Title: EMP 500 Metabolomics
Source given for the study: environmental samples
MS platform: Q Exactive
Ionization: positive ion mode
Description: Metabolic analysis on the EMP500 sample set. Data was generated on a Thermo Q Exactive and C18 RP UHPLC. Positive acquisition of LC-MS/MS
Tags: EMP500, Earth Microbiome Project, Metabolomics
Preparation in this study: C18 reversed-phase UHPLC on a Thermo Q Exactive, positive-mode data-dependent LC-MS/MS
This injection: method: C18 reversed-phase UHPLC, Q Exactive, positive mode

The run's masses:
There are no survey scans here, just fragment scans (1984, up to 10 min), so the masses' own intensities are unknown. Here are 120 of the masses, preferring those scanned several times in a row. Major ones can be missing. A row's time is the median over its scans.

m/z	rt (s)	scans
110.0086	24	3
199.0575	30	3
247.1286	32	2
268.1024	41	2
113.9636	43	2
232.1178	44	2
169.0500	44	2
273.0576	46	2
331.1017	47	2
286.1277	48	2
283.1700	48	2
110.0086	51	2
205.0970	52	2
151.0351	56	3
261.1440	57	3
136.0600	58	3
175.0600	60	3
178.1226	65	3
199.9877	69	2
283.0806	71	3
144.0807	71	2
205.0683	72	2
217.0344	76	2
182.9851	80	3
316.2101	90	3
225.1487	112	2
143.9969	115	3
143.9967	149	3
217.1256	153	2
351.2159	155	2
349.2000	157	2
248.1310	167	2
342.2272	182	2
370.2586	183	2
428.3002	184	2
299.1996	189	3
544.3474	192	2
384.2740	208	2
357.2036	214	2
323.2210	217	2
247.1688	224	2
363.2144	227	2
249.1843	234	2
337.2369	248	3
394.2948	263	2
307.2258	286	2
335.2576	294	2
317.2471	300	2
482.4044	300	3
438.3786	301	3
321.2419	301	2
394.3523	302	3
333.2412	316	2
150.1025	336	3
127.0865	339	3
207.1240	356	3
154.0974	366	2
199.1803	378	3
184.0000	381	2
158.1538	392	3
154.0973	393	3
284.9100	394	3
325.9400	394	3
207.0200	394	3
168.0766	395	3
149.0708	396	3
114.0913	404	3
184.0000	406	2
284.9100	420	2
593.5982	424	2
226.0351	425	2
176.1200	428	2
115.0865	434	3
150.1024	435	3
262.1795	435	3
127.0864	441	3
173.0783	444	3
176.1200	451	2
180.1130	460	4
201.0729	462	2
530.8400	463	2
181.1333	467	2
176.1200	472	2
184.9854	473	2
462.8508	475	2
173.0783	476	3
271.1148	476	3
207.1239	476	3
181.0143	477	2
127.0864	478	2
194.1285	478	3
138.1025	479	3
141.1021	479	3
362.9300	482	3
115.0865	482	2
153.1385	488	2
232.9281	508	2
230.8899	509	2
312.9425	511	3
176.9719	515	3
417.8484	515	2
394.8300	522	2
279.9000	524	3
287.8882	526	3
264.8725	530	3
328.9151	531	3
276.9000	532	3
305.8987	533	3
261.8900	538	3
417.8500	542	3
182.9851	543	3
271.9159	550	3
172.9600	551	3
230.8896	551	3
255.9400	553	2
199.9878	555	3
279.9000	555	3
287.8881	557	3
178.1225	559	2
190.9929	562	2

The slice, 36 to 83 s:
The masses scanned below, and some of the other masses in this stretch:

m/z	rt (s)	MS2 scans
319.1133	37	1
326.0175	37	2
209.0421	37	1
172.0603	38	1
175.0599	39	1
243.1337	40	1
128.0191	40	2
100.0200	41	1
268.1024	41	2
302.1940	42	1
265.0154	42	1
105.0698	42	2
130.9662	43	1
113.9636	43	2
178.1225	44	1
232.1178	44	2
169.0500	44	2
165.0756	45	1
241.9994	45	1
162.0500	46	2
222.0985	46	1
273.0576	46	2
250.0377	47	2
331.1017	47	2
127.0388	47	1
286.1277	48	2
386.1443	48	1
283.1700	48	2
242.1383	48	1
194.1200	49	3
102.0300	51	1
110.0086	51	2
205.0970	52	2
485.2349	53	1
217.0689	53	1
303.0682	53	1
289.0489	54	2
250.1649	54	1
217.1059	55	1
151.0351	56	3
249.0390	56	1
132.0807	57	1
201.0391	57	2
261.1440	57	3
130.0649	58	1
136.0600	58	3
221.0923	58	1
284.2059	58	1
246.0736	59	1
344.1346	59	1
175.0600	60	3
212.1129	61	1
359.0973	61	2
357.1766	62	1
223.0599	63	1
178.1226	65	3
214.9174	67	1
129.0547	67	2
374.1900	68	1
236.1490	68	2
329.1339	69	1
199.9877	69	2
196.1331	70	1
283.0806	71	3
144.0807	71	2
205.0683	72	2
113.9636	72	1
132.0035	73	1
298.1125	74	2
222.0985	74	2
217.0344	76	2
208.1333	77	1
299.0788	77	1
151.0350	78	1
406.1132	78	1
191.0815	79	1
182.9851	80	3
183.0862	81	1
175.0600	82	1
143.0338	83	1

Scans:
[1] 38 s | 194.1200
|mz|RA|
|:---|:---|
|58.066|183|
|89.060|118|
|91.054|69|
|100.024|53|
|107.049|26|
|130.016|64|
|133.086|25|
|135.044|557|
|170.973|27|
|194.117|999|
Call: C11H16NO2+; most likely C11H15NO2 as [M+H]+. No structure assigned. Confidence 0.80.
Fragment ions:
- 58.066: C3H8N+
- 91.054: C7H7+
- 107.049: C7H7O+ loss of C4H9NO
- 135.044: C8H7O2+ loss of C3H9N
- 194.117: precursor
Ranked candidates for C11H15NO2 [M+H]+:
- Butyl 4-aminobenzoate, CCCCOC(=O)c1ccc(N)cc1 (20%)
- pentyl pyridine-4-carboxylate, CCCCCOC(=O)c1ccncc1 (4%)
- none of these (76%)

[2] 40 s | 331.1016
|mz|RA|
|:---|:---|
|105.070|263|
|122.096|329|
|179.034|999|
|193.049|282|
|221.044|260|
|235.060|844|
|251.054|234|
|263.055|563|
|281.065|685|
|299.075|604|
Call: Ion C14H19O9+; neutral C14H18O9, RDBE 6; structure open.
Fragment ions:
- 105.070: C8H9+
- 179.034: C9H7O4+
- 193.049: C10H9O4+
- 221.044: C11H9O5+
- 235.060: C12H11O5+
- 251.054: C12H11O6+
- 263.055: C13H11O6+
- 281.065: C13H13O7+
- 299.075: C13H15O8+ loss of CH4O

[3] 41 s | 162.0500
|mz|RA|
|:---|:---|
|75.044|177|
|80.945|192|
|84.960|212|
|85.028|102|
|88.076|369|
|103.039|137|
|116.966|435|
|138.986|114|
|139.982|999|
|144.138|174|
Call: No confident match or formula.

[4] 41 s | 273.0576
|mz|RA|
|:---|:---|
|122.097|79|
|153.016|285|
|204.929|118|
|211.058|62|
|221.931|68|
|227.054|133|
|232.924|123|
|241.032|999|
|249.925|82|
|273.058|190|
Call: C9H14NaO8+; most likely C9H14O8 as [M+Na]+. No structure assigned. This ion alone may not settle the call. Confidence 0.78.
Fragment ions:
- 153.016: C5H6NaO4+
- 211.058: C8H12NaO5+ loss of CH2O3
- 241.032: C8H10NaO7+ loss of CH4O
- 273.058: precursor

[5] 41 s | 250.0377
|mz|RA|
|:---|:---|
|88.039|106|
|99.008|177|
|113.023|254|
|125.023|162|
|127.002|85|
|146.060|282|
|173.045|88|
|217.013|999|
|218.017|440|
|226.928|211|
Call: Best ion formula, uncertain: C8H12NO6S+. This ion alone may not settle the call. Much of the strong signal is not assigned to this ion.

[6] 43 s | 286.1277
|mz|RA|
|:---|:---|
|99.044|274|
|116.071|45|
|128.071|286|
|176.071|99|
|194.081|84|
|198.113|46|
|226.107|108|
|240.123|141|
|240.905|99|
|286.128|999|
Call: C13H20NO6+; most likely C13H19NO6 as [M+H]+. No structure assigned. Confidence 0.78.
Fragment ions:
- 99.044: C5H7O2+
- 116.071: C5H10NO2+
- 128.071: C6H10NO2+
- 176.071: C10H10NO2+
- 194.081: C10H12NO3+ loss of C3H8O3
- 198.113: C10H16NO3+ loss of C3H4O3
- 226.107: C11H16NO4+ loss of C2H4O2
- 240.123: C12H18NO4+ loss of CH2O2
- 286.128: precursor

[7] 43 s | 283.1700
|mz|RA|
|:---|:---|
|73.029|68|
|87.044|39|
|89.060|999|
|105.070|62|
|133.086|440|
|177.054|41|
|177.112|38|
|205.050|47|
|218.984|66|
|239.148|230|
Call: Low-mass fragments fit 133.086 C6H13O3+, 105.070 C8H9+, 89.060 C4H9O2+, 73.029 C3H5O2+. Often a marker: 133.086 (polyethylene glycol unit), 89.060 (polyethylene glycol unit); isomers are possible.

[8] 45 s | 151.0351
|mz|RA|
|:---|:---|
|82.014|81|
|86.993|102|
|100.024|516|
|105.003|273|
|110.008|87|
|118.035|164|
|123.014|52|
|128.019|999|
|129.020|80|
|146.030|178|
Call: Reads as magnesium adduct ion (MgC5H7N2O2+). Confidence 0.79.

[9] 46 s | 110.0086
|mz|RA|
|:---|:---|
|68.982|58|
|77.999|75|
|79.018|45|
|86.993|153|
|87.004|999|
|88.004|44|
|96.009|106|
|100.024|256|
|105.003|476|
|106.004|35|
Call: Reads as magnesium adduct ion (MgC3H4NO2+). Confidence 0.94.

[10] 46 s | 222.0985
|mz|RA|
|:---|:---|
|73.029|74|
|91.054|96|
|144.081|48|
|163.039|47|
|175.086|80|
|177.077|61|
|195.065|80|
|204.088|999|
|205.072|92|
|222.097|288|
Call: C9H12N5O2+; most likely C9H11N5O2 as [M+H]+. No structure assigned. Confidence 0.90.
Fragment ions:
- 73.029: C3H5O2+
- 177.077: C8H9N4O+ loss of CH3NO
- 204.088: C9H10N5O+ loss of H2O
- 205.072: C9H9N4O2+ loss of NH3
- 222.097: precursor

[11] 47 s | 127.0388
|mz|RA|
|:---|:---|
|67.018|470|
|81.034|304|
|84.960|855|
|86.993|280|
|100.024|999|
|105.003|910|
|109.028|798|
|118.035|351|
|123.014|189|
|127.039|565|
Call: Best ion formula, uncertain: C6H7O3+. Much of the strong signal is not assigned to this ion.

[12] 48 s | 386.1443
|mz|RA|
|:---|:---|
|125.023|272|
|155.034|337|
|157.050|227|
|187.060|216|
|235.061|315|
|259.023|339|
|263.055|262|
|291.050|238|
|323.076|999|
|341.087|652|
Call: Losses from the precursor: C2H7N to 341.087. Low-mass fragments fit 125.023 C6H5O3+.

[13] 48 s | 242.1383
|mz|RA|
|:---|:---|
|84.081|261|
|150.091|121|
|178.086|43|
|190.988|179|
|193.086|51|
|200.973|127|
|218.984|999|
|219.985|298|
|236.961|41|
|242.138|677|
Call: Best ion formula, uncertain: C12H20NO4+. This ion alone may not settle the call. Much of the strong signal is not assigned to this ion.

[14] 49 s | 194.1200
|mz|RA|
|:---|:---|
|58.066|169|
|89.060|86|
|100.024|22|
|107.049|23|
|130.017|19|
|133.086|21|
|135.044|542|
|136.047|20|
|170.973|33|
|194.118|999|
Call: C11H16NO2+; most likely C11H15NO2 as [M+H]+. No structure assigned. Confidence 0.84.
Fragment ions:
- 58.066: C3H8N+
- 107.049: C7H7O+ loss of C4H9NO
- 135.044: C8H7O2+ loss of C3H9N
- 194.118: precursor
Ranked candidates for C11H15NO2 [M+H]+:
- Butyl 4-aminobenzoate, CCCCOC(=O)c1ccc(N)cc1 (20%)
- pentyl pyridine-4-carboxylate, CCCCCOC(=O)c1ccncc1 (4%)
- none of these (76%)

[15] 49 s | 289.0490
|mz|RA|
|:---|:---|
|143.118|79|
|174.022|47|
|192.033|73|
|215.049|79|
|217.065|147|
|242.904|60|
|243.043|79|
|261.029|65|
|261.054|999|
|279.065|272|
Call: Losses from the precursor: CO to 261.054.

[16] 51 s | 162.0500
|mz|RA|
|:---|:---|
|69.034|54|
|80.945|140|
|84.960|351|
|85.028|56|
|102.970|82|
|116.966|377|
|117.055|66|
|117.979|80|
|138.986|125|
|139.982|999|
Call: Unknown.

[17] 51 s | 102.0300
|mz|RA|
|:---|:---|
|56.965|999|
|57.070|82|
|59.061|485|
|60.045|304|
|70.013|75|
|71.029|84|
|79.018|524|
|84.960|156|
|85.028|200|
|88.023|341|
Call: Low-mass fragments fit 85.028 C4H5O2+.

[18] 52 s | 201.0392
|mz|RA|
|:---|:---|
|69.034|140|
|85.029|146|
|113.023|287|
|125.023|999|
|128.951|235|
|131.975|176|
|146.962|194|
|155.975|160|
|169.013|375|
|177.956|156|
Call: C8H9O6+; most likely C8H8O6 as [M+H]+. No structure assigned. Confidence 0.74.
Fragment ions:
- 69.034: C4H5O+
- 85.029: C4H5O2+
- 113.023: C5H5O3+ loss of C3H4O3
- 125.023: C6H5O3+ loss of C2H4O3
- 169.013: C7H5O5+ loss of CH4O

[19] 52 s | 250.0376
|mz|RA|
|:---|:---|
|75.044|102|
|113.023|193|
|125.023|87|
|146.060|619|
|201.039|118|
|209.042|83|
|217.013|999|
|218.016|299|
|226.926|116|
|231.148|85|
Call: Low-mass fragments fit 125.023 C6H5O3+, 113.023 C5H5O3+, 75.044 C3H7O2+.

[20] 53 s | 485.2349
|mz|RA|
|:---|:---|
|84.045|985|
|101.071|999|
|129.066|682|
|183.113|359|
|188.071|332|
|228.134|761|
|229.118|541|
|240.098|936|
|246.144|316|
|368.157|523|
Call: C20H33N6O8+; most likely C20H32N6O8 as [M+H]+. No structure assigned. Confidence 0.96. Likely class: Polypeptides.
Fragment ions:
- 84.045: C4H6NO+
- 101.071: C4H9N2O+
- 129.066: C5H9N2O2+
- 183.113: C9H15N2O2+
- 188.071: C11H10NO2+
- 228.134: C10H18N3O3+
- 229.118: C10H17N2O4+
- 240.098: C10H14N3O4+
- 246.144: C10H20N3O4+
- 368.157: C15H22N5O6+
Ranked candidates for C20H32N6O8 [M+H]+:
- CC(C)C(NC(=O)C(CCC(N)=O)NC(=O)C(CCC(N)=O)NC(=O)C1CCC(=O)N1)C(=O)O (in silico) (21%)
- none of these (79%)

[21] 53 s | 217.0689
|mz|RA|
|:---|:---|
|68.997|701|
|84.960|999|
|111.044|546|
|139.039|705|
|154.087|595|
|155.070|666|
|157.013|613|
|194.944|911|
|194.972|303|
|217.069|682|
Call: Low-mass fragments fit 155.070 C8H11O3+, 111.044 C6H7O2+.

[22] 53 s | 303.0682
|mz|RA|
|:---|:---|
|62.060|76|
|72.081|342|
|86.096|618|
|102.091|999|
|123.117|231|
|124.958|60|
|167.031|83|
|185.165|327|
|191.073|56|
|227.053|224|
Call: Low-mass fragments fit 102.091 C5H12NO+, 86.096 C5H12N+, 72.081 C4H10N+, 62.060 C2H8NO+. Often a marker: 86.096 (leucine or isoleucine immonium); isomers are possible.

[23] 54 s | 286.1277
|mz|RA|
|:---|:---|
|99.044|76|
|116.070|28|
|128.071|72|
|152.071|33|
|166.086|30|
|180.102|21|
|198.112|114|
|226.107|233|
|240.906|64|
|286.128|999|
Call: Best ion formula, uncertain: C13H20NO6+. This scan alone may not settle the call. Confidence 0.86.
Fragment ions:
- 99.044: C5H7O2+
- 116.070: C5H10NO2+
- 128.071: C6H10NO2+
- 152.071: C8H10NO2+
- 166.086: C9H12NO2+
- 180.102: C10H14NO2+
- 198.112: C10H16NO3+ loss of C3H4O3
- 226.107: C11H16NO4+ loss of C2H4O2
- 286.128: precursor

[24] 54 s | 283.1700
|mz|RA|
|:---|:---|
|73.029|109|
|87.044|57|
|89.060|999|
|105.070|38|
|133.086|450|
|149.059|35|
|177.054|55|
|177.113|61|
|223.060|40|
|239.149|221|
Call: Low-mass fragments fit 89.060 C4H9O2+, 87.044 C4H7O2+, 73.029 C3H5O2+. Often a marker: 89.060 (polyethylene glycol unit); isomers are possible.

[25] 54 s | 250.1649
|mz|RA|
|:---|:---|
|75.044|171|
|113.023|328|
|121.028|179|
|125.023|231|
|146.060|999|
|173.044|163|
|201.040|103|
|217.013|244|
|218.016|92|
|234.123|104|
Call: Best ion formula, uncertain: C11H24NO5+. This scan alone may not settle the call. Much of the strong signal is not assigned to this ion.

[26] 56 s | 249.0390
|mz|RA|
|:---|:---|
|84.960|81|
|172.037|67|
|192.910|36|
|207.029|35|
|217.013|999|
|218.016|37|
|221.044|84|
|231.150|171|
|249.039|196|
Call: Best ion formula, uncertain: C12H9O6+. Confidence 0.54.
Fragment ions:
- 221.044: C11H9O5+ loss of CO
- 249.039: precursor

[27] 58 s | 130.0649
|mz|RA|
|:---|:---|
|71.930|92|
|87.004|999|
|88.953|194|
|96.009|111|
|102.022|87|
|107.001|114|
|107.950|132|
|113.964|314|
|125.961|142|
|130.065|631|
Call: Best ion formula, uncertain: C9H8N+. Possibly formed in the source. Much of the strong signal is not assigned to this ion.

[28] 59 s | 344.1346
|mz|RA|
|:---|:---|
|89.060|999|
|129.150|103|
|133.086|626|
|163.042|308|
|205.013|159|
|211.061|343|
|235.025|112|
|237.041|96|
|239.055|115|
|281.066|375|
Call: Low-mass fragments fit 133.086 C6H13O3+, 89.060 C4H9O2+. Often a marker: 133.086 (polyethylene glycol unit), 89.060 (polyethylene glycol unit); isomers are possible.

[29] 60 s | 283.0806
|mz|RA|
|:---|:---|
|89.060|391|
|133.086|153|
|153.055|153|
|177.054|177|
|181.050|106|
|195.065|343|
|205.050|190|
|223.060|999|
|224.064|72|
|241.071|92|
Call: C13H15O7+; most likely C13H14O7 as [M+H]+. No structure assigned. Confidence 0.87.
Fragment ions:
- 89.060: C4H9O2+
- 153.055: C8H9O3+
- 177.054: C10H9O3+
- 181.050: C9H9O4+
- 195.065: C10H11O4+ loss of C3H4O3
- 205.050: C11H9O4+ loss of C2H6O3
- 223.060: C11H11O5+ loss of C2H4O2
- 241.071: C11H13O6+ loss of C2H2O

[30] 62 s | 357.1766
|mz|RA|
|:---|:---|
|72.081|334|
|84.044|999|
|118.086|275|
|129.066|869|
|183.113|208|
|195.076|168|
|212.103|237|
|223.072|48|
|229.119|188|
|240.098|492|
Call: Composition C15H25N4O6+; not identified further. Confidence 0.95.
Fragment ions:
- 72.081: C4H10N+
- 84.044: C4H6NO+
- 118.086: C5H12NO2+
- 129.066: C5H9N2O2+
- 183.113: C9H15N2O2+
- 195.076: C9H11N2O3+
- 212.103: C9H14N3O3+
- 223.072: C10H11N2O4+
- 229.119: C10H17N2O4+
- 240.098: C10H14N3O4+
Ranked candidates:
- CC(C)C(NC(=O)C(CCC(N)=O)NC(=O)C1CCC(=O)N1)C(=O)O as [M+H]+ (in silico) (5%)
- Gln-Glu-Val, CC(C)C(NC(=O)C(CCC(=O)O)NC(=O)C(N)CCC(N)=O)C(=O)O as [M+H-H2O]+ (4%)
- Glu-Gln-Val, CC(C)C(NC(=O)C(CCC(N)=O)NC(=O)C(N)CCC(=O)O)C(=O)O as [M+H-H2O]+ (4%)
- none of these (87%)

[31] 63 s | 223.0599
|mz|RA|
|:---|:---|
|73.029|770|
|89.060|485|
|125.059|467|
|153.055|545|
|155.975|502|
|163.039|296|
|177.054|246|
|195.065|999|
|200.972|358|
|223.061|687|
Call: Composition C11H11O5+; not identified further. Confidence 1.00.
Fragment ions:
- 73.029: C3H5O2+
- 125.059: C7H9O2+ loss of C4H2O3
- 153.055: C8H9O3+ loss of C3H2O2
- 163.039: C9H7O3+ loss of C2H4O2
- 177.054: C10H9O3+ loss of CH2O2
- 195.065: C10H11O4+ loss of CO
- 223.061: precursor

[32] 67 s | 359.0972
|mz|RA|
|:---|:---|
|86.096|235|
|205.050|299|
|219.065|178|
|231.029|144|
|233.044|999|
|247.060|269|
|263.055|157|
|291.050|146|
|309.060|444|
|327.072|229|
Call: Losses from the precursor: CH4O to 327.072. Low-mass fragments fit 86.096 C5H12N+. Often a marker: 86.096 (leucine or isoleucine immonium); isomers are possible.

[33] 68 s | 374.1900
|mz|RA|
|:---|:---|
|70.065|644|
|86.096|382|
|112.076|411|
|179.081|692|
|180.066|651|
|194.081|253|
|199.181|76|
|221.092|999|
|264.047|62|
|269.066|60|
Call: Low-mass fragments fit 112.076 C6H10NO+, 86.096 C5H12N+, 70.065 C4H8N+. Often a marker: 86.096 (leucine or isoleucine immonium), 70.065 (proline immonium); isomers are possible.

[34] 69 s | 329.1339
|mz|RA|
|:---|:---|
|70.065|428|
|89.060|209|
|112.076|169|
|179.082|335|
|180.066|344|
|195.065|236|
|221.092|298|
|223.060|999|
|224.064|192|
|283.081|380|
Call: Best ion formula, uncertain: C14H21N2O7+. Confidence 0.57.
Fragment ions:
- 70.065: C4H8N+
- 89.060: C4H9O2+
- 112.076: C6H10NO+
- 179.082: C9H11N2O2+
- 180.066: C9H10NO3+
- 195.065: C10H11O4+
- 221.092: C11H13N2O3+
- 223.060: C11H11O5+
- 283.081: C13H15O7+ loss of CH6N2

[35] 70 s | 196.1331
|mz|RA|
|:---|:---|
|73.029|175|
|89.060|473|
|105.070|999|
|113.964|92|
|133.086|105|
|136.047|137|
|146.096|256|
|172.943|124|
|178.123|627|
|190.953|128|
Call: Composition C11H18NO2+; not identified further. Confidence 1.00.
Fragment ions:
- 73.029: C3H5O2+
- 105.070: C8H9+ loss of C3H9NO2
- 146.096: C10H12N+
- 178.123: C11H16NO+ loss of H2O

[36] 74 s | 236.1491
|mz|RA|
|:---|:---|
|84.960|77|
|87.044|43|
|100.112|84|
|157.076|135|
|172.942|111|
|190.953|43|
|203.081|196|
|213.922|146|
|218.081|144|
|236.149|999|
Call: Best ion formula, uncertain: C10H22NO5+. This ion alone may not settle the call.

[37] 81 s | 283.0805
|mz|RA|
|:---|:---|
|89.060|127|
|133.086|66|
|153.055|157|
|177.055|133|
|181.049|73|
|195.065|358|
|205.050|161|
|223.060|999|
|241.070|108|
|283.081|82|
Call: Composition C13H15O7+; not identified further. Confidence 1.00.
Fragment ions:
- 89.060: C4H9O2+
- 153.055: C8H9O3+
- 177.055: C10H9O3+
- 181.049: C9H9O4+
- 195.065: C10H11O4+ loss of C3H4O3
- 205.050: C11H9O4+ loss of C2H6O3
- 223.060: C11H11O5+ loss of C2H4O2
- 241.070: C11H13O6+ loss of C2H2O
- 283.081: precursor

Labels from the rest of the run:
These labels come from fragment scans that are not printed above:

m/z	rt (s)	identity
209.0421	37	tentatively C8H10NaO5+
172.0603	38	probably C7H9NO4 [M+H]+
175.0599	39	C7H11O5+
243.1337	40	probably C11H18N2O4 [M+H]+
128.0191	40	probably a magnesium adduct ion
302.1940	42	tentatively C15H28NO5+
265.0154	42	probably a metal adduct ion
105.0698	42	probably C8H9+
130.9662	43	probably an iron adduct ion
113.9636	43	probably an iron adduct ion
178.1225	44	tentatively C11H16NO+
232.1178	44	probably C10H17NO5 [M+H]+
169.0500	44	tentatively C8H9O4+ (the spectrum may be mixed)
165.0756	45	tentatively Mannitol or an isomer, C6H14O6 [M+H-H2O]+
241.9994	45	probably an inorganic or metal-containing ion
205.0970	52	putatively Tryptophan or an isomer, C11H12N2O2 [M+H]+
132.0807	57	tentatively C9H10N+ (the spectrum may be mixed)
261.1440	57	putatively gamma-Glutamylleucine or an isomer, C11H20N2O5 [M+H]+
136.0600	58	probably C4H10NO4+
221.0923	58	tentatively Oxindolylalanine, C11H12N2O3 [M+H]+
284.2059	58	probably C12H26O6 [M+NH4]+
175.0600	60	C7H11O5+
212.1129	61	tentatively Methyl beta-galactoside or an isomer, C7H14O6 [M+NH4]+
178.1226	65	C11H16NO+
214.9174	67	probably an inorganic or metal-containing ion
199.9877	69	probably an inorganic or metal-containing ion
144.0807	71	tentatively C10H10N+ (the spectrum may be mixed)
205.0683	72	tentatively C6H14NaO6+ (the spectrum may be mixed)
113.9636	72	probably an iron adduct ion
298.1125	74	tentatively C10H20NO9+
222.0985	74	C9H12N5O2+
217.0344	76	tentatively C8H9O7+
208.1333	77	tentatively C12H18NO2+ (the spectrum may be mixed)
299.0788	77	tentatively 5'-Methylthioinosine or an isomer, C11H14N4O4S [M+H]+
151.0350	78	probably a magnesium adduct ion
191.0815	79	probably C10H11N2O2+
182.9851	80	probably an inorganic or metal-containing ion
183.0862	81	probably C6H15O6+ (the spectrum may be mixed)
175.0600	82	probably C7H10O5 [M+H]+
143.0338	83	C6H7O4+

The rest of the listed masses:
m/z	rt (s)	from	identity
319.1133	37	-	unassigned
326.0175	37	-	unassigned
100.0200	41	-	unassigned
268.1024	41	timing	probably [M+NH4]+ of the molecule that gives 273.0576 (C9H14O8)
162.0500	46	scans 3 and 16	unassigned
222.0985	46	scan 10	probably C9H11N5O2 [M+H]+
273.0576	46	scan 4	probably C9H14O8 [M+Na]+
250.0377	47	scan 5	tentatively C8H12NO6S+ (the spectrum may be mixed)
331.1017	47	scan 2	C14H19O9+
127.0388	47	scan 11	tentatively C6H7O3+ (the spectrum may be mixed)
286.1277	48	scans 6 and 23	probably C13H19NO6 [M+H]+
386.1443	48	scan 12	unassigned
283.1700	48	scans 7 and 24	unassigned
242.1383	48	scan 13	tentatively C12H20NO4+ (the spectrum may be mixed)
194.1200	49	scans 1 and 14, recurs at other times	probably C11H15NO2 [M+H]+ (perhaps background, or a peak's tail)
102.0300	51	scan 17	unassigned
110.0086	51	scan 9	probably a magnesium adduct ion
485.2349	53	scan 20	probably C20H32N6O8 [M+H]+
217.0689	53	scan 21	unassigned
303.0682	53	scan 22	unassigned
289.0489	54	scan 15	unassigned
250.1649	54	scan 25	tentatively C11H24NO5+ (the spectrum may be mixed)
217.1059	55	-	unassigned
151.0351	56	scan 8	probably a magnesium adduct ion
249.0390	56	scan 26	tentatively C12H9O6+
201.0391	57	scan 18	probably C8H8O6 [M+H]+
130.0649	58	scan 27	tentatively C9H8N+ (the spectrum may be mixed)
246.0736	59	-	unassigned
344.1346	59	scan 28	unassigned
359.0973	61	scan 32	unassigned
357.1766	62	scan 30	C15H25N4O6+
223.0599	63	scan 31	C11H11O5+
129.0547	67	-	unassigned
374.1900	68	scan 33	unassigned
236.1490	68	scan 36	tentatively C10H22NO5+
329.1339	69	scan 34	tentatively C14H21N2O7+
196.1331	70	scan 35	C11H18NO2+
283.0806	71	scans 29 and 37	probably C13H14O7 [M+H]+
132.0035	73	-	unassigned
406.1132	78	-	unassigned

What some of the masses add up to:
- At 46 s, 2 masses probably come from one molecule, C9H14O8: 273.0576 [M+Na]+ and 268.1024 [M+NH4]+.